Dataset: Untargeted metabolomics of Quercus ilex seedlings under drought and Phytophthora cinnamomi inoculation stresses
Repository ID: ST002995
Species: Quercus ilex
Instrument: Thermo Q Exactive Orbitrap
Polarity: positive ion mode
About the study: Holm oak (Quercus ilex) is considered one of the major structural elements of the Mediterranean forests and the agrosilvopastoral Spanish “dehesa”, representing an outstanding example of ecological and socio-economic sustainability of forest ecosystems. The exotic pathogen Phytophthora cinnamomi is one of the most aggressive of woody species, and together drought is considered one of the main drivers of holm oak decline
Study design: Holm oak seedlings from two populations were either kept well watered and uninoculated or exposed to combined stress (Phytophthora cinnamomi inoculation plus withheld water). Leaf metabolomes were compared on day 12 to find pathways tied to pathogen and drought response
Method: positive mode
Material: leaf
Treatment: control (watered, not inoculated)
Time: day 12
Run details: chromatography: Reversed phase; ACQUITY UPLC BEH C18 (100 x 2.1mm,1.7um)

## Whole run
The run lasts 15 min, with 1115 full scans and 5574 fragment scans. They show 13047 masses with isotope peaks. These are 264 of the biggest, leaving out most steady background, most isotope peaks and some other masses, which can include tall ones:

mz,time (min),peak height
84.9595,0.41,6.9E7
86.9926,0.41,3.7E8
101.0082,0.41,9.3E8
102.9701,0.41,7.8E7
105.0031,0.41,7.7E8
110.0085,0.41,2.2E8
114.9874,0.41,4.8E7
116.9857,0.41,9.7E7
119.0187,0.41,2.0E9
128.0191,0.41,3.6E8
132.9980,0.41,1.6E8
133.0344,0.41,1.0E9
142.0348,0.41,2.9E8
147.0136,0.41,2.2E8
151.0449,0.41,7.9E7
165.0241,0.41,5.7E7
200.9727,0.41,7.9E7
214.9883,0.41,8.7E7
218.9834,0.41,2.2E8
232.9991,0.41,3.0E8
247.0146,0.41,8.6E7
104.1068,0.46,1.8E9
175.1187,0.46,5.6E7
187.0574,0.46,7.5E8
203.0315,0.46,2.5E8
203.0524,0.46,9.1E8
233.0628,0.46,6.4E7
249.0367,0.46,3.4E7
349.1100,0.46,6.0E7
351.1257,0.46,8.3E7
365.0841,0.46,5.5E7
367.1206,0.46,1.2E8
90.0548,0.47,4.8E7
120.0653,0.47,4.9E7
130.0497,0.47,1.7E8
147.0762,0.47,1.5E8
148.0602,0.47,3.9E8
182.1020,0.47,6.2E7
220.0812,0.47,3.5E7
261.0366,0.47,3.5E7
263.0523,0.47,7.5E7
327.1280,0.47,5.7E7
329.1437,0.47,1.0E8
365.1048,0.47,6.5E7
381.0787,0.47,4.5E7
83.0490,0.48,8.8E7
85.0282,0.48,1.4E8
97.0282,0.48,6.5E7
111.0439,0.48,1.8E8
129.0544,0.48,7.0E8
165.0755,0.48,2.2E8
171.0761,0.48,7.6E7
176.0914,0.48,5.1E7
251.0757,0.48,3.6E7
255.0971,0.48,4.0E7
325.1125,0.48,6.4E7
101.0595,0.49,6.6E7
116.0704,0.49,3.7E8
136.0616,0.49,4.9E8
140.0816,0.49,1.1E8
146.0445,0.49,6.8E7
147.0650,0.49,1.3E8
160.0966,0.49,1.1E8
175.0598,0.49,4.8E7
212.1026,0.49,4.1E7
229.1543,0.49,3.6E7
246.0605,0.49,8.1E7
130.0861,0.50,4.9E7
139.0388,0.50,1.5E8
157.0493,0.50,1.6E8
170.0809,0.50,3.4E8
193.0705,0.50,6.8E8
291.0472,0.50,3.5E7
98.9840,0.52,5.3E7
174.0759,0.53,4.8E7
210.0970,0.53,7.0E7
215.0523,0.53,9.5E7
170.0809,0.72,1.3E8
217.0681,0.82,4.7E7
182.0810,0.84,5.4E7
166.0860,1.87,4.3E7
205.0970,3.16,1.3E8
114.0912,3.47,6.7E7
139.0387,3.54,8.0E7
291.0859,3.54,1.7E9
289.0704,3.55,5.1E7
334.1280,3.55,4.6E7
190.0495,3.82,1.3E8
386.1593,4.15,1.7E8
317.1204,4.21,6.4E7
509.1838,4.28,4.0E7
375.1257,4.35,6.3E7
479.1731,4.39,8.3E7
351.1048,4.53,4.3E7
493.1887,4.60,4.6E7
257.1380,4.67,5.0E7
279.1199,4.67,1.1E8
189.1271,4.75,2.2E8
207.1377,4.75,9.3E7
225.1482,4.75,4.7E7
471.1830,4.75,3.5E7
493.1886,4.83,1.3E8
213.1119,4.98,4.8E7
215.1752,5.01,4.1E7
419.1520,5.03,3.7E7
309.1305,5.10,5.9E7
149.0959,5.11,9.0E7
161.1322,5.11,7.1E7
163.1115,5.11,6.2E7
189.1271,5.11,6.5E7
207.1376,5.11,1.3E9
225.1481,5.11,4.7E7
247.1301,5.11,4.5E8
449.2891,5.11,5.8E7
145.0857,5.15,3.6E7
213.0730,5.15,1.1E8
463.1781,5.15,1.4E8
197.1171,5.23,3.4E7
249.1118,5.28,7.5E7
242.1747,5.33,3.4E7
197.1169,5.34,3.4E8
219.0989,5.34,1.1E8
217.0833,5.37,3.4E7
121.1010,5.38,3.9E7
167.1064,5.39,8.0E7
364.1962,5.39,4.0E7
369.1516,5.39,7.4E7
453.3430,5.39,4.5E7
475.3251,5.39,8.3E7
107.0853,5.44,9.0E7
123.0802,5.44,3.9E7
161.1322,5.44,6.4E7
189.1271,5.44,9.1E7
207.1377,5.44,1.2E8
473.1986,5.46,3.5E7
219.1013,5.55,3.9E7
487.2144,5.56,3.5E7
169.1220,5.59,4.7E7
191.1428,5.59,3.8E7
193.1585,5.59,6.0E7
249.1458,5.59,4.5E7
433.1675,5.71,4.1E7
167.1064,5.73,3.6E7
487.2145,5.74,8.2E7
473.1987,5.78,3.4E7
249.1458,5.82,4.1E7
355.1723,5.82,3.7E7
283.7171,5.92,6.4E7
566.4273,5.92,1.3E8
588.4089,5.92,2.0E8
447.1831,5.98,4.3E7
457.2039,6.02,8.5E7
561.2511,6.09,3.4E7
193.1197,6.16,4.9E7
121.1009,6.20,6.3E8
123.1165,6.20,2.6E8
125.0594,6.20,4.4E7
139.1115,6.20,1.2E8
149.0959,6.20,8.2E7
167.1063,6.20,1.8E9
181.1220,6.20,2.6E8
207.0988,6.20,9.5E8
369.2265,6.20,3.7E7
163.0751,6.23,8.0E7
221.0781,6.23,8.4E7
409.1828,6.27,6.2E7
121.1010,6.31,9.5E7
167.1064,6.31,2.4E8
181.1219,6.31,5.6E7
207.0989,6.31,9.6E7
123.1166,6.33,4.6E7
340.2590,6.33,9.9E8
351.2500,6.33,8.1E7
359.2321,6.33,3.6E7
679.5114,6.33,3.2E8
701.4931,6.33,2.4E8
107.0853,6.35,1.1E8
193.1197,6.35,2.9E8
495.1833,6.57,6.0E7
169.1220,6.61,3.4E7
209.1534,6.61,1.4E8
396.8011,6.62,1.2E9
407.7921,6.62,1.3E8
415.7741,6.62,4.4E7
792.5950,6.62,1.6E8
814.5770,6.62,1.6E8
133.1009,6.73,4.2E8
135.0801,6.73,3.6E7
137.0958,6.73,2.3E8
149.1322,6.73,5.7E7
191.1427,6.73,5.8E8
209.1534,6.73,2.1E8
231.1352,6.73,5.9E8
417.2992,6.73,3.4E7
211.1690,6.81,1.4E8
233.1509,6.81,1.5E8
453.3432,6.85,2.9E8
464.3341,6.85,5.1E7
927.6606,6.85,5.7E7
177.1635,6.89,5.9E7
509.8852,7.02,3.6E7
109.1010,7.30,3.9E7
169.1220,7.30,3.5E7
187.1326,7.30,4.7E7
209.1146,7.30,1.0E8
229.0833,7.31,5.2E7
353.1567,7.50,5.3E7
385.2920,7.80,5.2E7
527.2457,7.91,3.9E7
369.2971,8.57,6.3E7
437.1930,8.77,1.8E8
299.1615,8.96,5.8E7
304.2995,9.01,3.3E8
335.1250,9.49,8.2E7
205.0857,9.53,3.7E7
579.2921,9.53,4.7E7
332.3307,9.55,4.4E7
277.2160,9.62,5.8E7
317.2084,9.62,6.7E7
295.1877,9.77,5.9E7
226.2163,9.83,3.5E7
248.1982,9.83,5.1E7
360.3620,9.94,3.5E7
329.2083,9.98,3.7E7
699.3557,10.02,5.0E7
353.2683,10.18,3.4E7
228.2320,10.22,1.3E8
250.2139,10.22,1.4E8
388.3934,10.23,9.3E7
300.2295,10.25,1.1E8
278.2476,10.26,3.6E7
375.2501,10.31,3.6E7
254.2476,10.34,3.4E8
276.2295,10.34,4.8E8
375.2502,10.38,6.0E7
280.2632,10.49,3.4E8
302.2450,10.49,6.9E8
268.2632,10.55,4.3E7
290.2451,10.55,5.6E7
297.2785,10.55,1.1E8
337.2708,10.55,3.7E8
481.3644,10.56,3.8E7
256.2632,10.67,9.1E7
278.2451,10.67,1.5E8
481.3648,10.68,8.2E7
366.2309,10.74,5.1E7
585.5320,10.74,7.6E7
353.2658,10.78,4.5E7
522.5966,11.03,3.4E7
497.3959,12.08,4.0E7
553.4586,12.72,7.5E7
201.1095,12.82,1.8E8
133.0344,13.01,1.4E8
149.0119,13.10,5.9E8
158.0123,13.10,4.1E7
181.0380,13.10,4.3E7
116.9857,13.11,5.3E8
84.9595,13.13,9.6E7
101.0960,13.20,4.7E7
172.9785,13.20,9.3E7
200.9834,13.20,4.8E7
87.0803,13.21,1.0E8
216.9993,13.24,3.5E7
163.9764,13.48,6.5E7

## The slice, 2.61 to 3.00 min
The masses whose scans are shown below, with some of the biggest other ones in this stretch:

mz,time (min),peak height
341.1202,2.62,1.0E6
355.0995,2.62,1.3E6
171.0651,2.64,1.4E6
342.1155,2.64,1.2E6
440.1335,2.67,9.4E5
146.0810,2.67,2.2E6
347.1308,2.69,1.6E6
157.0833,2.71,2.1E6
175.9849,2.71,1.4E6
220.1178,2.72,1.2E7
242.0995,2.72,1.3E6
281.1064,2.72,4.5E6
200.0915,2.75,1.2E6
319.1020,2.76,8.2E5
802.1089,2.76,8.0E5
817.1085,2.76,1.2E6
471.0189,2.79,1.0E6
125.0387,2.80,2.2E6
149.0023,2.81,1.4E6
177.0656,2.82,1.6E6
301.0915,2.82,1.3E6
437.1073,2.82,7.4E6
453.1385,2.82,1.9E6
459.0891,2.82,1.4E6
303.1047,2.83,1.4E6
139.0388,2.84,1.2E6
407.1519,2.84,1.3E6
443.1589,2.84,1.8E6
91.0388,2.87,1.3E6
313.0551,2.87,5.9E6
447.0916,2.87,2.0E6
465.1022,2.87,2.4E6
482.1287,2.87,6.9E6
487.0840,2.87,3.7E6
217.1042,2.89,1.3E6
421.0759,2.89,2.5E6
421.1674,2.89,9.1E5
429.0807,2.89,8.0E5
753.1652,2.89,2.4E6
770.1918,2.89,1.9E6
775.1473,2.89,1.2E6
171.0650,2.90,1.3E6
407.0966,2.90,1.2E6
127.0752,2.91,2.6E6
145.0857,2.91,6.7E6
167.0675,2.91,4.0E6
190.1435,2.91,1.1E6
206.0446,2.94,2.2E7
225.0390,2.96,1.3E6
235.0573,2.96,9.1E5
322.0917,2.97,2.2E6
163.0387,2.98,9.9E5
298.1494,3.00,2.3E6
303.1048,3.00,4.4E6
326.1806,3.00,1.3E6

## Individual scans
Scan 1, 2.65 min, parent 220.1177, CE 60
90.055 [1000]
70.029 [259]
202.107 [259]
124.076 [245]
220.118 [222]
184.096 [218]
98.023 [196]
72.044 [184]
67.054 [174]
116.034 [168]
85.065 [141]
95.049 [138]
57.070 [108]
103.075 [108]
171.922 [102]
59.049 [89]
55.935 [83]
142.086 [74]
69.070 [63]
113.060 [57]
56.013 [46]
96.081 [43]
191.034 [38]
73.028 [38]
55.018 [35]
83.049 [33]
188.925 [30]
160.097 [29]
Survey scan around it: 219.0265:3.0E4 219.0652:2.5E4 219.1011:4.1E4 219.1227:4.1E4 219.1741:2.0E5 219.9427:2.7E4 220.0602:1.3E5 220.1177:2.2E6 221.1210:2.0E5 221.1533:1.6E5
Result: Neutral formula C9H17NO5 ([M+H]+); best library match pantothenic acid, SMILES CC(C)(CO)C(O)C(=O)NCCC(=O)O. Belongs to Organic oxygen compounds / Organooxygen compounds.
Peaks:
- 220.118 C9H18NO5+ precursor
- 202.107 C9H16NO4+ (H2O lost)
- 184.096 C9H14NO3+ (2 H2O lost)
- 160.097 C7H14NO3+ (C2H4O2 lost)
- 142.086 C7H12NO2+ (C2H6O3 lost)
- 124.076 C7H10NO+
- 116.034 C4H6NO3+
- 113.060 C6H9O2+
- 103.075 C5H11O2+
- 98.023 C4H4NO2+
- 96.081 C6H10N+
- 95.049 C6H7O+
- 90.055 C3H8NO2+
- 85.065 C5H9O+
- 83.049 C5H7O+
- 73.028 C3H5O2+
- 72.044 C3H6NO+
- 70.029 C3H4NO+
- 69.070 C5H9+
- 67.054 C5H7+
- 59.049 C3H7O+
- 57.070 C4H9+
- 55.018 C3H3O+

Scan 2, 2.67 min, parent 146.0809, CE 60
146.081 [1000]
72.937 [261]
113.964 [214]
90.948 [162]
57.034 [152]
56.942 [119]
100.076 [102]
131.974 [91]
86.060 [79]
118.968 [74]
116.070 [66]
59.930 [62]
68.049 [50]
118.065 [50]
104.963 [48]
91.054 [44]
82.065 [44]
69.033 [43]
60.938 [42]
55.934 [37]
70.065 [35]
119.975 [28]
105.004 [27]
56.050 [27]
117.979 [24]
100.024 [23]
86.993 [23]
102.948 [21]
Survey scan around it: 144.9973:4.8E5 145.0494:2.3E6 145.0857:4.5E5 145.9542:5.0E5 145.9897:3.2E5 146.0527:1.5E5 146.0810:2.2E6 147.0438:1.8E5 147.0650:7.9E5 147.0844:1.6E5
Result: Ion formula probably C6H12NO3+.

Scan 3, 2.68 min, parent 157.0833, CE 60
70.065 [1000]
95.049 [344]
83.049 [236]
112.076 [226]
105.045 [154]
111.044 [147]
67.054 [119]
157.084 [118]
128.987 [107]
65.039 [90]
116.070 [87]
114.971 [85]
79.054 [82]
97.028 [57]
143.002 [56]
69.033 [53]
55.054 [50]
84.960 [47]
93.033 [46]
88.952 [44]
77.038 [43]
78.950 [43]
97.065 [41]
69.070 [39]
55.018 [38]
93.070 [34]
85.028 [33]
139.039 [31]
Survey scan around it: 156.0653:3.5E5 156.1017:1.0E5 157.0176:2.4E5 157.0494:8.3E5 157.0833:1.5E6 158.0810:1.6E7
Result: Fragments with one fitting formula: 116.070 C5H10NO2+, 112.076 C6H10NO+, 111.044 C6H7O2+, 97.028 C5H5O2+, 83.049 C5H7O+.

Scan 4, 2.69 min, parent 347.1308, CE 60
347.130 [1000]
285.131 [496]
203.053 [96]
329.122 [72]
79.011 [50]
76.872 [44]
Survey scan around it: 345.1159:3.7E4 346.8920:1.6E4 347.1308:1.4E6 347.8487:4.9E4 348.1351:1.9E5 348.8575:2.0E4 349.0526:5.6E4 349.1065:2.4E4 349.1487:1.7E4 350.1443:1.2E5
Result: Ion formula probably C13H24NaO9+.
Peaks:
- 347.130 C13H24NaO9+ precursor
- 285.131 C12H22NaO6+ (CH2O3 lost)
- 203.053 C6H12NaO6+

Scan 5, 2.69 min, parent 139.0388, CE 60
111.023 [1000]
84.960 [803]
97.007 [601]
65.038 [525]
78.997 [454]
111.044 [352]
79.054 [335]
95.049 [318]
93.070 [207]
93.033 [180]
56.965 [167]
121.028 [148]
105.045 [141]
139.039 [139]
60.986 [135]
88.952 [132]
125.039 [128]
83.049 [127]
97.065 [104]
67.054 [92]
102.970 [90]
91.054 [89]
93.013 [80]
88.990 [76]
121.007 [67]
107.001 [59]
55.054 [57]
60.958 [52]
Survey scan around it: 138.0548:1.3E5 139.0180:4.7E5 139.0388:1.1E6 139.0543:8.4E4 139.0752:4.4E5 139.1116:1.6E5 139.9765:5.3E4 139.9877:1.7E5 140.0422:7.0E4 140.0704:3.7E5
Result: Ion formula probably C7H7O3+. Much of the strong signal is not assigned to this ion. The spectrum may be mixed.

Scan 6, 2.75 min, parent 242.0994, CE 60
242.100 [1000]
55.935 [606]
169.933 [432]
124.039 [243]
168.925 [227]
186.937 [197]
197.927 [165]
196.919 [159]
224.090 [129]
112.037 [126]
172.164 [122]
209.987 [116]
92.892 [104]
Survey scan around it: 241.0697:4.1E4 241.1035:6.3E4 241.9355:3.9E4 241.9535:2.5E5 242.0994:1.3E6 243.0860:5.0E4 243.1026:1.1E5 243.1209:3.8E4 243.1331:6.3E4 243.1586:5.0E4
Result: Appears at about the same time as scan 1, and together they fit one molecule, C9H17NO5, as [M+H]+ there and [M+Na]+ here. Without that clue: Reads as inorganic or metal-containing ion.

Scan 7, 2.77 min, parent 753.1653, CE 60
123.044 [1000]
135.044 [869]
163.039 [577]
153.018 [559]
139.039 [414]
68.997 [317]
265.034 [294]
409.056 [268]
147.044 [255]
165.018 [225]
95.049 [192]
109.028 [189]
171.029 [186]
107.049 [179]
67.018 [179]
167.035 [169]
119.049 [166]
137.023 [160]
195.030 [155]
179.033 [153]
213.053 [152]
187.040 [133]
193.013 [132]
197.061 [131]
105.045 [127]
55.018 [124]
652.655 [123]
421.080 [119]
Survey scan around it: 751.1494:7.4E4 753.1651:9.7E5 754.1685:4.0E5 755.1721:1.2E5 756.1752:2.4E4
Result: C36H33O18+; most likely C36H32O18 as [M+H]+. No structure assigned.
Peaks:
- 409.056 C21H13O9+
- 265.034 C12H9O7+
- 193.013 C9H5O5+
- 187.040 C11H7O3+
- 179.033 C9H7O4+
- 171.029 C7H7O5+
- 165.018 C8H5O4+
- 163.039 C9H7O3+
- 153.018 C7H5O4+
- 147.044 C9H7O2+
- 139.039 C7H7O3+
- 137.023 C7H5O3+
- 135.044 C8H7O2+
- 123.044 C7H7O2+
- 119.049 C8H7O+
- 109.028 C6H5O2+
- 107.049 C7H7O+
- 95.049 C6H7O+
- 68.997 C3HO2+
- 67.018 C4H3O+
- 55.018 C3H3O+

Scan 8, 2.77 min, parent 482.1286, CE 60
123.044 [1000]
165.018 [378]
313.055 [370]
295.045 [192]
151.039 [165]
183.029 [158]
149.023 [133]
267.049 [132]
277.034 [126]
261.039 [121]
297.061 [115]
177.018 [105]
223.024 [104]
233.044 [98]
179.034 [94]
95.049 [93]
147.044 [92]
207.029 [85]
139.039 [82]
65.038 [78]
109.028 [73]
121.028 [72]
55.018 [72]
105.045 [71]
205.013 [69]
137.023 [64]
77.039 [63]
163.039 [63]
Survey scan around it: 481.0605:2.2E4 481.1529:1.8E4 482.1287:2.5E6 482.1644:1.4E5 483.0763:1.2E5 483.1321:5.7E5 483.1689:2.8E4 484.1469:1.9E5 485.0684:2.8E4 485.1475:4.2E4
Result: C21H24NO12+; most likely C21H20O12 as [M+NH4]+. No structure assigned. This scan alone may not settle the call.
Peaks:
- 313.055 C13H13O9+
- 295.045 C13H11O8+
- 277.034 C13H9O7+
- 267.049 C12H11O7+
- 261.039 C13H9O6+
- 233.044 C12H9O5+
- 223.024 C10H7O6+
- 207.029 C10H7O5+
- 183.029 C8H7O5+
- 179.034 C9H7O4+
- 177.018 C9H5O4+
- 165.018 C8H5O4+
- 163.039 C9H7O3+
- 151.039 C8H7O3+
- 149.023 C8H5O3+
- 147.044 C9H7O2+
- 139.039 C7H7O3+
- 137.023 C7H5O3+
- 123.044 C7H7O2+
- 121.028 C7H5O2+
- 109.028 C6H5O2+
- 95.049 C6H7O+
- 77.039 C6H5+
- 65.038 C5H5+
- 55.018 C3H3O+

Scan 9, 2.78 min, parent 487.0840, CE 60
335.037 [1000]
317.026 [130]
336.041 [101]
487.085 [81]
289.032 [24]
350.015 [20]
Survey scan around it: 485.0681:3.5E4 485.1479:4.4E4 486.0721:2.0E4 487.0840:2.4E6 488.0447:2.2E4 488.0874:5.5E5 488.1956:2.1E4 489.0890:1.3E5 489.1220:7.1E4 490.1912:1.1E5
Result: Appears at about the same time as scan 8, and together they fit one molecule, C21H20O12, as [M+NH4]+ there and [M+Na]+ here. The ion is then C21H20NaO12+.
Peaks:
- 487.085 C21H20NaO12+ precursor
- 335.037 C13H12NaO9+
- 317.026 C13H10NaO8+

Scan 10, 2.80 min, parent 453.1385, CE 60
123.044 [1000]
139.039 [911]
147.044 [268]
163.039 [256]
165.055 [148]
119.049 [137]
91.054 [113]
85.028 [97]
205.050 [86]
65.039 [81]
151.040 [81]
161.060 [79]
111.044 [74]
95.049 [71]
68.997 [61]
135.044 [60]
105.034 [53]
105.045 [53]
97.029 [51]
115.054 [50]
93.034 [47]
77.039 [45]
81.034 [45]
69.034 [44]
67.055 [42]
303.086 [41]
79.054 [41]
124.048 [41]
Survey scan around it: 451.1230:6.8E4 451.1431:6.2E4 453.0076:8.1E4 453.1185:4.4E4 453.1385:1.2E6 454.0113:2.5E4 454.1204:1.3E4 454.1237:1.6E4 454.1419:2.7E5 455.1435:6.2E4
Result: [M+H]+ of C21H24O11; a weak lead is Catechin 7-O-glucopyranoside, OCC1OC(Oc2cc(O)c3c(c2)OC(c2ccc(O)c(O)c2)C(O)C3)C(O)C(O)C1O or something close to it. Class: Flavonoids.
Peaks:
- 303.086 C16H15O6+
- 165.055 C9H9O3+
- 163.039 C9H7O3+
- 161.060 C10H9O2+
- 151.040 C8H7O3+
- 147.044 C9H7O2+
- 139.039 C7H7O3+
- 135.044 C8H7O2+
- 123.044 C7H7O2+
- 119.049 C8H7O+
- 115.054 C9H7+
- 111.044 C6H7O2+
- 105.034 C7H5O+
- 97.029 C5H5O2+
- 95.049 C6H7O+
- 93.034 C6H5O+
- 91.054 C7H7+
- 85.028 C4H5O2+
- 81.034 C5H5O+
- 79.054 C6H7+
- 77.039 C6H5+
- 69.034 C4H5O+
- 68.997 C3HO2+
- 67.055 C5H7+
- 65.039 C5H5+
Possible structures for C21H24O11 [M+H]+ (probability):
- Catechin 7-O-glucopyranoside, OCC1OC(Oc2cc(O)c3c(c2)OC(c2ccc(O)c(O)c2)C(O)C3)C(O)C(O)C1O (0.09)
- Catechin-5-O-glucoside, OCC1OC(Oc2cc(O)cc3c2CC(O)C(c2ccc(O)c(O)c2)O3)C(O)C(O)C1O (0.05)
- other (0.86)

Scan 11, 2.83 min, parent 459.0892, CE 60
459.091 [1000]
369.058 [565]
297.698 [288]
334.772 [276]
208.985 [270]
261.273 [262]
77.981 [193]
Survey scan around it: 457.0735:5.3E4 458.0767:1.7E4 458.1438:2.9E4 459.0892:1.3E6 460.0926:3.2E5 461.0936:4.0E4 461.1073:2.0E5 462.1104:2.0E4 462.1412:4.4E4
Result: Ion formula probably C20H20NaO11+. This scan alone may not settle the call.

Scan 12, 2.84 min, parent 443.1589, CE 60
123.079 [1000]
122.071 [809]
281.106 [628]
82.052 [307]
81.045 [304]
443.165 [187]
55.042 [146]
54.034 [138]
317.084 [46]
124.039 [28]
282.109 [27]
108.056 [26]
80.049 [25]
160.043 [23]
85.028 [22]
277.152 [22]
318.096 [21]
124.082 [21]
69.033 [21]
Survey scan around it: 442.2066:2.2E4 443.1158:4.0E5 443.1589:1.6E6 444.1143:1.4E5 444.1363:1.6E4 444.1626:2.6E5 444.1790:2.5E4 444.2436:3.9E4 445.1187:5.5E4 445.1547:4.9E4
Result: Ion formula probably C18H27N4O7S+.
Peaks:
- 281.106 C12H17N4O2S+
- 123.079 C6H9N3+•
- 122.071 C6H8N3+
- 81.045 C4H5N2+
- 54.034 C3H4N+
Possible structures for C18H26N4O7S [M+H]+ (probability):
- Cc1ncc(Cn2c(C)c(CCOC3OC(CO)C(O)C(O)C3O)sc2=O)c(N)n1 (in silico) (0.17)
- other (0.83)

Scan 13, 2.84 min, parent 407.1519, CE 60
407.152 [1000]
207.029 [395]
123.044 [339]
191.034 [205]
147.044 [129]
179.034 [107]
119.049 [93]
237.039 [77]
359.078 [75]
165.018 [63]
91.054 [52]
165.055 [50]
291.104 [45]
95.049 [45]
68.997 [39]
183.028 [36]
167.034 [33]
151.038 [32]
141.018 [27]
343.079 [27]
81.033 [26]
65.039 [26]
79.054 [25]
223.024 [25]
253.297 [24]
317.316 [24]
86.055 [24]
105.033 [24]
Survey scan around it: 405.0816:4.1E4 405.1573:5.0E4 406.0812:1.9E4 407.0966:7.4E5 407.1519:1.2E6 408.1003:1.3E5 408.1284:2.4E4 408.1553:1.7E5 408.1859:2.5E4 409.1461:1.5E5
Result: Fragments with one fitting formula: 141.018 C6H5O4+, 123.044 C7H7O2+, 95.049 C6H7O+, 91.054 C7H7+, 81.033 C5H5O+, 79.054 C6H7+, 65.039 C5H5+. Tentative formulas, best first: C21H27O6S+ 0.33.

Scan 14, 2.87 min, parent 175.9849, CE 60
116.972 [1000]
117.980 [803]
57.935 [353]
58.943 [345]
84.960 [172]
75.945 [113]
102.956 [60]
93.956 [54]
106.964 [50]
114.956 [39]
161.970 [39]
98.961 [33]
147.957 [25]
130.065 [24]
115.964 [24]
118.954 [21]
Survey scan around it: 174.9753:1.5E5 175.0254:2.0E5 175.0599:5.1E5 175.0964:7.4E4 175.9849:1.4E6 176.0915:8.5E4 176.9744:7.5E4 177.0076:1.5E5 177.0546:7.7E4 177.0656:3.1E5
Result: Reads as inorganic or metal-containing ion.

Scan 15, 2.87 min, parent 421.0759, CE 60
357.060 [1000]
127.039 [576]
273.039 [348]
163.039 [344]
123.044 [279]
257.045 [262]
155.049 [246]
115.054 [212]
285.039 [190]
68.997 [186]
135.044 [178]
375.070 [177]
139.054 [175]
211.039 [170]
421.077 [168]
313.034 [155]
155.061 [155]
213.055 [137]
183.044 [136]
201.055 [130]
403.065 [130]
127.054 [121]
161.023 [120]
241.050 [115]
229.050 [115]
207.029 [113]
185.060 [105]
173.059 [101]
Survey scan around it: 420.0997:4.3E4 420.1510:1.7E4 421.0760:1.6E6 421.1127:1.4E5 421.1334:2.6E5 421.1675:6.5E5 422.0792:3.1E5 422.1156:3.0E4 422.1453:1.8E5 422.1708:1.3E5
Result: C19H17O11+; most likely C19H16O11 as [M+H]+. No structure assigned.
Peaks:
- 421.077 C19H17O11+ precursor
- 403.065 C19H15O10+ (H2O lost)
- 375.070 C18H15O9+ (CH2O2 lost)
- 357.060 C18H13O8+ (CH2O2 + H2O lost)
- 313.034 C16H9O7+
- 285.039 C15H9O6+
- 273.039 C14H9O6+
- 257.045 C14H9O5+
- 241.050 C14H9O4+
- 229.050 C13H9O4+
- 213.055 C13H9O3+
- 211.039 C13H7O3+
- 207.029 C10H7O5+
- 201.055 C12H9O3+
- 185.060 C12H9O2+
- 183.044 C12H7O2+
- 173.059 C11H9O2+
- 163.039 C9H7O3+
- 161.023 C9H5O3+
- 155.049 C11H7O+
- 139.054 C11H7+
- 135.044 C8H7O2+
- 127.054 C10H7+
- 127.039 C6H7O3+
- 123.044 C7H7O2+
- 115.054 C9H7+
- 68.997 C3HO2+

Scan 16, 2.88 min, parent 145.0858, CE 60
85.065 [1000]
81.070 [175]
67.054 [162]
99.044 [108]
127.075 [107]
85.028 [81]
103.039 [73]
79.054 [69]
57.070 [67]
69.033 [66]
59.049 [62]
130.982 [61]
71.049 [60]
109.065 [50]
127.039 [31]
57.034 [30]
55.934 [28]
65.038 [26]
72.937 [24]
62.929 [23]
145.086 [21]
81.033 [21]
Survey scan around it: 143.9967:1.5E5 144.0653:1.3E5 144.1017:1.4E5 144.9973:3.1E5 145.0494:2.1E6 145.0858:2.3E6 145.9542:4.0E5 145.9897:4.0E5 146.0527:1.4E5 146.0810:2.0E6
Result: C7H13O3+; most likely C7H12O3 as [M+H]+. No structure assigned. The spectrum may be mixed.
Peaks:
- 145.086 C7H13O3+ precursor
- 127.075 C7H11O2+ (H2O lost)
- 109.065 C7H9O+ (2 H2O lost)
- 103.039 C4H7O3+ (C3H6 lost)
- 99.044 C5H7O2+ (C2H6O lost)
- 85.065 C5H9O+ (C2H4O2 lost)
- 85.028 C4H5O2+ (C3H8O lost)
- 81.070 C6H9+ (CH2O2 + H2O lost)
- 79.054 C6H7+
- 71.049 C4H7O+ (C3H6O2 lost)
- 69.033 C4H5O+ (C3H8O2 lost)
- 67.054 C5H7+ (C2H6O3 lost)
- 59.049 C3H7O+ (C4H6O2 lost)
- 57.070 C4H9+ (C3H4O3 lost)

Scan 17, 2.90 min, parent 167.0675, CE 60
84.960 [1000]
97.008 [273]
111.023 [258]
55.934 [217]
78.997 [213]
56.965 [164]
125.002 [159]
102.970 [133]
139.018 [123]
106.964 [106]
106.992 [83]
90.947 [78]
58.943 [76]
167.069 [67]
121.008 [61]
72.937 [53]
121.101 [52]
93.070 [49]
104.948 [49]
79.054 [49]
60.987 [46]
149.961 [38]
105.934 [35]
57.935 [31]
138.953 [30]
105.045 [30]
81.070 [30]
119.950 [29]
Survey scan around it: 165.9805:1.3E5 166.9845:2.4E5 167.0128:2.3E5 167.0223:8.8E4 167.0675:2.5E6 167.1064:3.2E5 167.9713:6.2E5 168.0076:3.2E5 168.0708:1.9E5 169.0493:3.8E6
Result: The ion is C7H12NaO3+. This ion alone may not settle the call. Much of the strong signal is not assigned to this ion.

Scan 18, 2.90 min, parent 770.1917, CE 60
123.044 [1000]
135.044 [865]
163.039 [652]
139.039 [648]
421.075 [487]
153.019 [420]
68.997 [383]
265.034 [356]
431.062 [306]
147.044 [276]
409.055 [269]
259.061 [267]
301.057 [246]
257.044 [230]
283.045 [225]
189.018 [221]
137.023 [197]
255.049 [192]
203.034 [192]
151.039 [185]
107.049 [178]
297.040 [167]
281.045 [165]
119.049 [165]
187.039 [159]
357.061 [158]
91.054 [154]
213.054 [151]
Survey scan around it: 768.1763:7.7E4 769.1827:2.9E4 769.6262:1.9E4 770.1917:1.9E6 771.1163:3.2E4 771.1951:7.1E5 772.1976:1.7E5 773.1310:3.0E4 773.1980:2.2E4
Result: Elutes with scan 7, and together they fit one molecule, C36H32O18, as [M+H]+ there and [M+NH4]+ here. The ion is then C36H36NO18+.
Peaks:
- 421.075 C19H17O11+
- 409.055 C21H13O9+
- 301.057 C15H11NO6+•
- 297.040 C16H9O6+
- 283.045 C12H11O8+
- 281.045 C16H9O5+
- 265.034 C12H9O7+
- 257.044 C14H9O5+
- 255.049 C11H11O7+
- 213.054 C13H9O3+
- 203.034 C11H7O4+
- 187.039 C11H7O3+
- 163.039 C9H7O3+
- 153.019 C7H5O4+
- 151.039 C8H7O3+
- 147.044 C9H7O2+
- 139.039 C7H7O3+
- 137.023 C7H5O3+
- 135.044 C8H7O2+
- 123.044 C7H7O2+
- 119.049 C8H7O+
- 107.049 C7H7O+
- 91.054 C7H7+
- 68.997 C3HO2+

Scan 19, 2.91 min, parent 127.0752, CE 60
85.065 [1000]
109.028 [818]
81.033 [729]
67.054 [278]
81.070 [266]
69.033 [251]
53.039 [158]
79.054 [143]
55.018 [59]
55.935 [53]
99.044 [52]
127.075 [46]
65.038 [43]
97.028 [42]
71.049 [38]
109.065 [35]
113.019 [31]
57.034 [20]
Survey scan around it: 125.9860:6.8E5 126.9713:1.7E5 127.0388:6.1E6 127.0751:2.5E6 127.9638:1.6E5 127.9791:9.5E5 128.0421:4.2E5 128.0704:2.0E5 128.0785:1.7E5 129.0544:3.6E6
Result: C7H11O2+; most likely C7H10O2 as [M+H]+. No structure assigned. The spectrum may be mixed.
Peaks:
- 127.075 C7H11O2+ precursor
- 99.044 C5H7O2+ (C2H4 lost)
- 97.028 C5H5O2+ (C2H6 lost)
- 85.065 C5H9O+ (C2H2O lost)
- 81.070 C6H9+ (CH2O2 lost)
- 81.033 C5H5O+ (C2H6O lost)
- 79.054 C6H7+ (CH4O2 lost)
- 69.033 C4H5O+ (C3H6O lost)
- 67.054 C5H7+ (C2H4O2 lost)
- 65.038 C5H5+ (C2H6O2 lost)
- 55.018 C3H3O+ (C4H8O lost)
- 53.039 C4H5+ (C3H6O2 lost)

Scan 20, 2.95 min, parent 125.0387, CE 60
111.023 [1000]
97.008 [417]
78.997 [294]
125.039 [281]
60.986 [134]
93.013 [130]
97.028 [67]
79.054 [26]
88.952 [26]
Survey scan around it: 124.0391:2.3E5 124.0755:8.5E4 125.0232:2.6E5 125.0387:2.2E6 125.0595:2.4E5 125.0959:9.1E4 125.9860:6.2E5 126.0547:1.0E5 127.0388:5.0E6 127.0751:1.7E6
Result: Reads as aluminium adduct ion (AlC2H10O4+).

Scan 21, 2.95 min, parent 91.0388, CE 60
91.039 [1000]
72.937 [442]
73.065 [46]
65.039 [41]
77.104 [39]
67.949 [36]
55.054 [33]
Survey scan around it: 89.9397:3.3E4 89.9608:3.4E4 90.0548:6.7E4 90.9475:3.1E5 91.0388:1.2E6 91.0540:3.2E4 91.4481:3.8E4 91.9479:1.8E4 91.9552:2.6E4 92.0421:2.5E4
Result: C3H7O3+; most likely C3H6O3 as [M+H]+. No structure assigned.

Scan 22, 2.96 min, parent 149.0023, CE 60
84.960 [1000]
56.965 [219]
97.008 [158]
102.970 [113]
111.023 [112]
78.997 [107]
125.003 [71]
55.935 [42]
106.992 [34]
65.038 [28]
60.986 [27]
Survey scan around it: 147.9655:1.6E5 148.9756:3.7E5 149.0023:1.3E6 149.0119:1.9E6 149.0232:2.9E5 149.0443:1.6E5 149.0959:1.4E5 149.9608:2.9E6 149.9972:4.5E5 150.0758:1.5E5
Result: Reads as calcium adduct ion (CaC5H5N2O+). The spectrum may be mixed.

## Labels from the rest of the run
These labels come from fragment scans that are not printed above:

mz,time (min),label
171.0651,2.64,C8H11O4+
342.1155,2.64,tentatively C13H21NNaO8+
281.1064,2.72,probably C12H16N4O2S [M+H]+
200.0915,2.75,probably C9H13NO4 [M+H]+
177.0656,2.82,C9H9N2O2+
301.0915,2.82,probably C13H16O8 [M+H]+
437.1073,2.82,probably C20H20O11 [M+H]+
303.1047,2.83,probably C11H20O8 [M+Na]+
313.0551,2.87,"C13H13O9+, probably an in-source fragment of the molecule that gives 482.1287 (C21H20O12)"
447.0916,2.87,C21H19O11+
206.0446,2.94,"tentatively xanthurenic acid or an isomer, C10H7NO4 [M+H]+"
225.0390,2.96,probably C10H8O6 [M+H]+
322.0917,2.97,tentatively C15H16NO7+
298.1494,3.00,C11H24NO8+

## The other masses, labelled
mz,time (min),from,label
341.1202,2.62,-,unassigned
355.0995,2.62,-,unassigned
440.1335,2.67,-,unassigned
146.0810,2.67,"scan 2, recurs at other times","tentatively C6H12NO3+ (perhaps background, or a peak's tail)"
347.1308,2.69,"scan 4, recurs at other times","tentatively C13H24NaO9+ (perhaps background, or a peak's tail)"
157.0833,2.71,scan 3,unassigned
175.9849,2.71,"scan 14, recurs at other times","probably an inorganic or metal-containing ion (perhaps background, or a peak's tail)"
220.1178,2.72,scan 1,"putatively pantothenic acid, C9H17NO5 [M+H]+"
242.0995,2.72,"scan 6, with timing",probably [M+Na]+ of the molecule that gives 220.1178 (putatively pantothenic acid)
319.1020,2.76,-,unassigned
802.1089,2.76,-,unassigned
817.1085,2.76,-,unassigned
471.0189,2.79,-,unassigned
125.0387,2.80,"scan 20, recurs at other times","probably an aluminium adduct ion (perhaps background, or a peak's tail)"
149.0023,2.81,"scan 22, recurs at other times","probably a calcium adduct ion (perhaps background, or a peak's tail)"
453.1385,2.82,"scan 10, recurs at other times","tentatively Catechin 7-O-glucopyranoside or an isomer, C21H24O11 [M+H]+ (perhaps background, or a peak's tail)"
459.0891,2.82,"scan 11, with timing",probably [M+Na]+ of the molecule that gives 437.1073 (C20H20O11)
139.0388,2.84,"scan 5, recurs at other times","tentatively C7H7O3+ (the spectrum may be mixed) (perhaps background, or a peak's tail)"
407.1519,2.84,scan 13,unassigned
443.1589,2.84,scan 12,tentatively C18H27N4O7S+
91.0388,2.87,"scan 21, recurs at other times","probably C3H6O3 [M+H]+ (perhaps background, or a peak's tail)"
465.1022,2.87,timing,probably [M+H]+ of the molecule that gives 482.1287 (C21H20O12)
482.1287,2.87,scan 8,probably C21H20O12 [M+NH4]+
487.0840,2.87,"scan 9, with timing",probably [M+Na]+ of the molecule that gives 482.1287 (C21H20O12)
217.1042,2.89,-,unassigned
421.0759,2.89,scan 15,probably C19H16O11 [M+H]+
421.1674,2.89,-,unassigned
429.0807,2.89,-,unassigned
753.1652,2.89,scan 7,probably C36H32O18 [M+H]+
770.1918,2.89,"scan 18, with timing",probably [M+NH4]+ of the molecule that gives 753.1652 (C36H32O18)
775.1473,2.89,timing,probably [M+Na]+ of the molecule that gives 753.1652 (C36H32O18)
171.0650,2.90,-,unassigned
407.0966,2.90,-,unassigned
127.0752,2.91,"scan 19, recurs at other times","probably C7H10O2 [M+H]+ (the spectrum may be mixed) (perhaps background, or a peak's tail)"
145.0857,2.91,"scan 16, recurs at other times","probably C7H12O3 [M+H]+ (the spectrum may be mixed) (perhaps background, or a peak's tail)"
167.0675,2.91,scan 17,probably C7H12NaO3+ (the spectrum may be mixed)
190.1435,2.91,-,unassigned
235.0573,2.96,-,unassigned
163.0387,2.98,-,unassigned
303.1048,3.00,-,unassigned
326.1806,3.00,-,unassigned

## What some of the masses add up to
- At 2.72 min, 2 masses probably come from one molecule, putatively pantothenic acid (C9H17NO5): 220.1178 [M+H]+ and 242.0995 [M+Na]+.
- At 2.82 min, 2 masses probably come from one molecule, C20H20O11: 437.1073 [M+H]+ and 459.0891 [M+Na]+.
- At 2.87 min, 4 masses probably come from one molecule, C21H20O12: 482.1287 [M+NH4]+, 465.1022 [M+H]+, 487.0840 [M+Na]+ and 313.0551 fragment.
- At 2.89 min, 3 masses probably come from one molecule, C36H32O18: 753.1652 [M+H]+, 775.1473 [M+Na]+ and 770.1918 [M+NH4]+.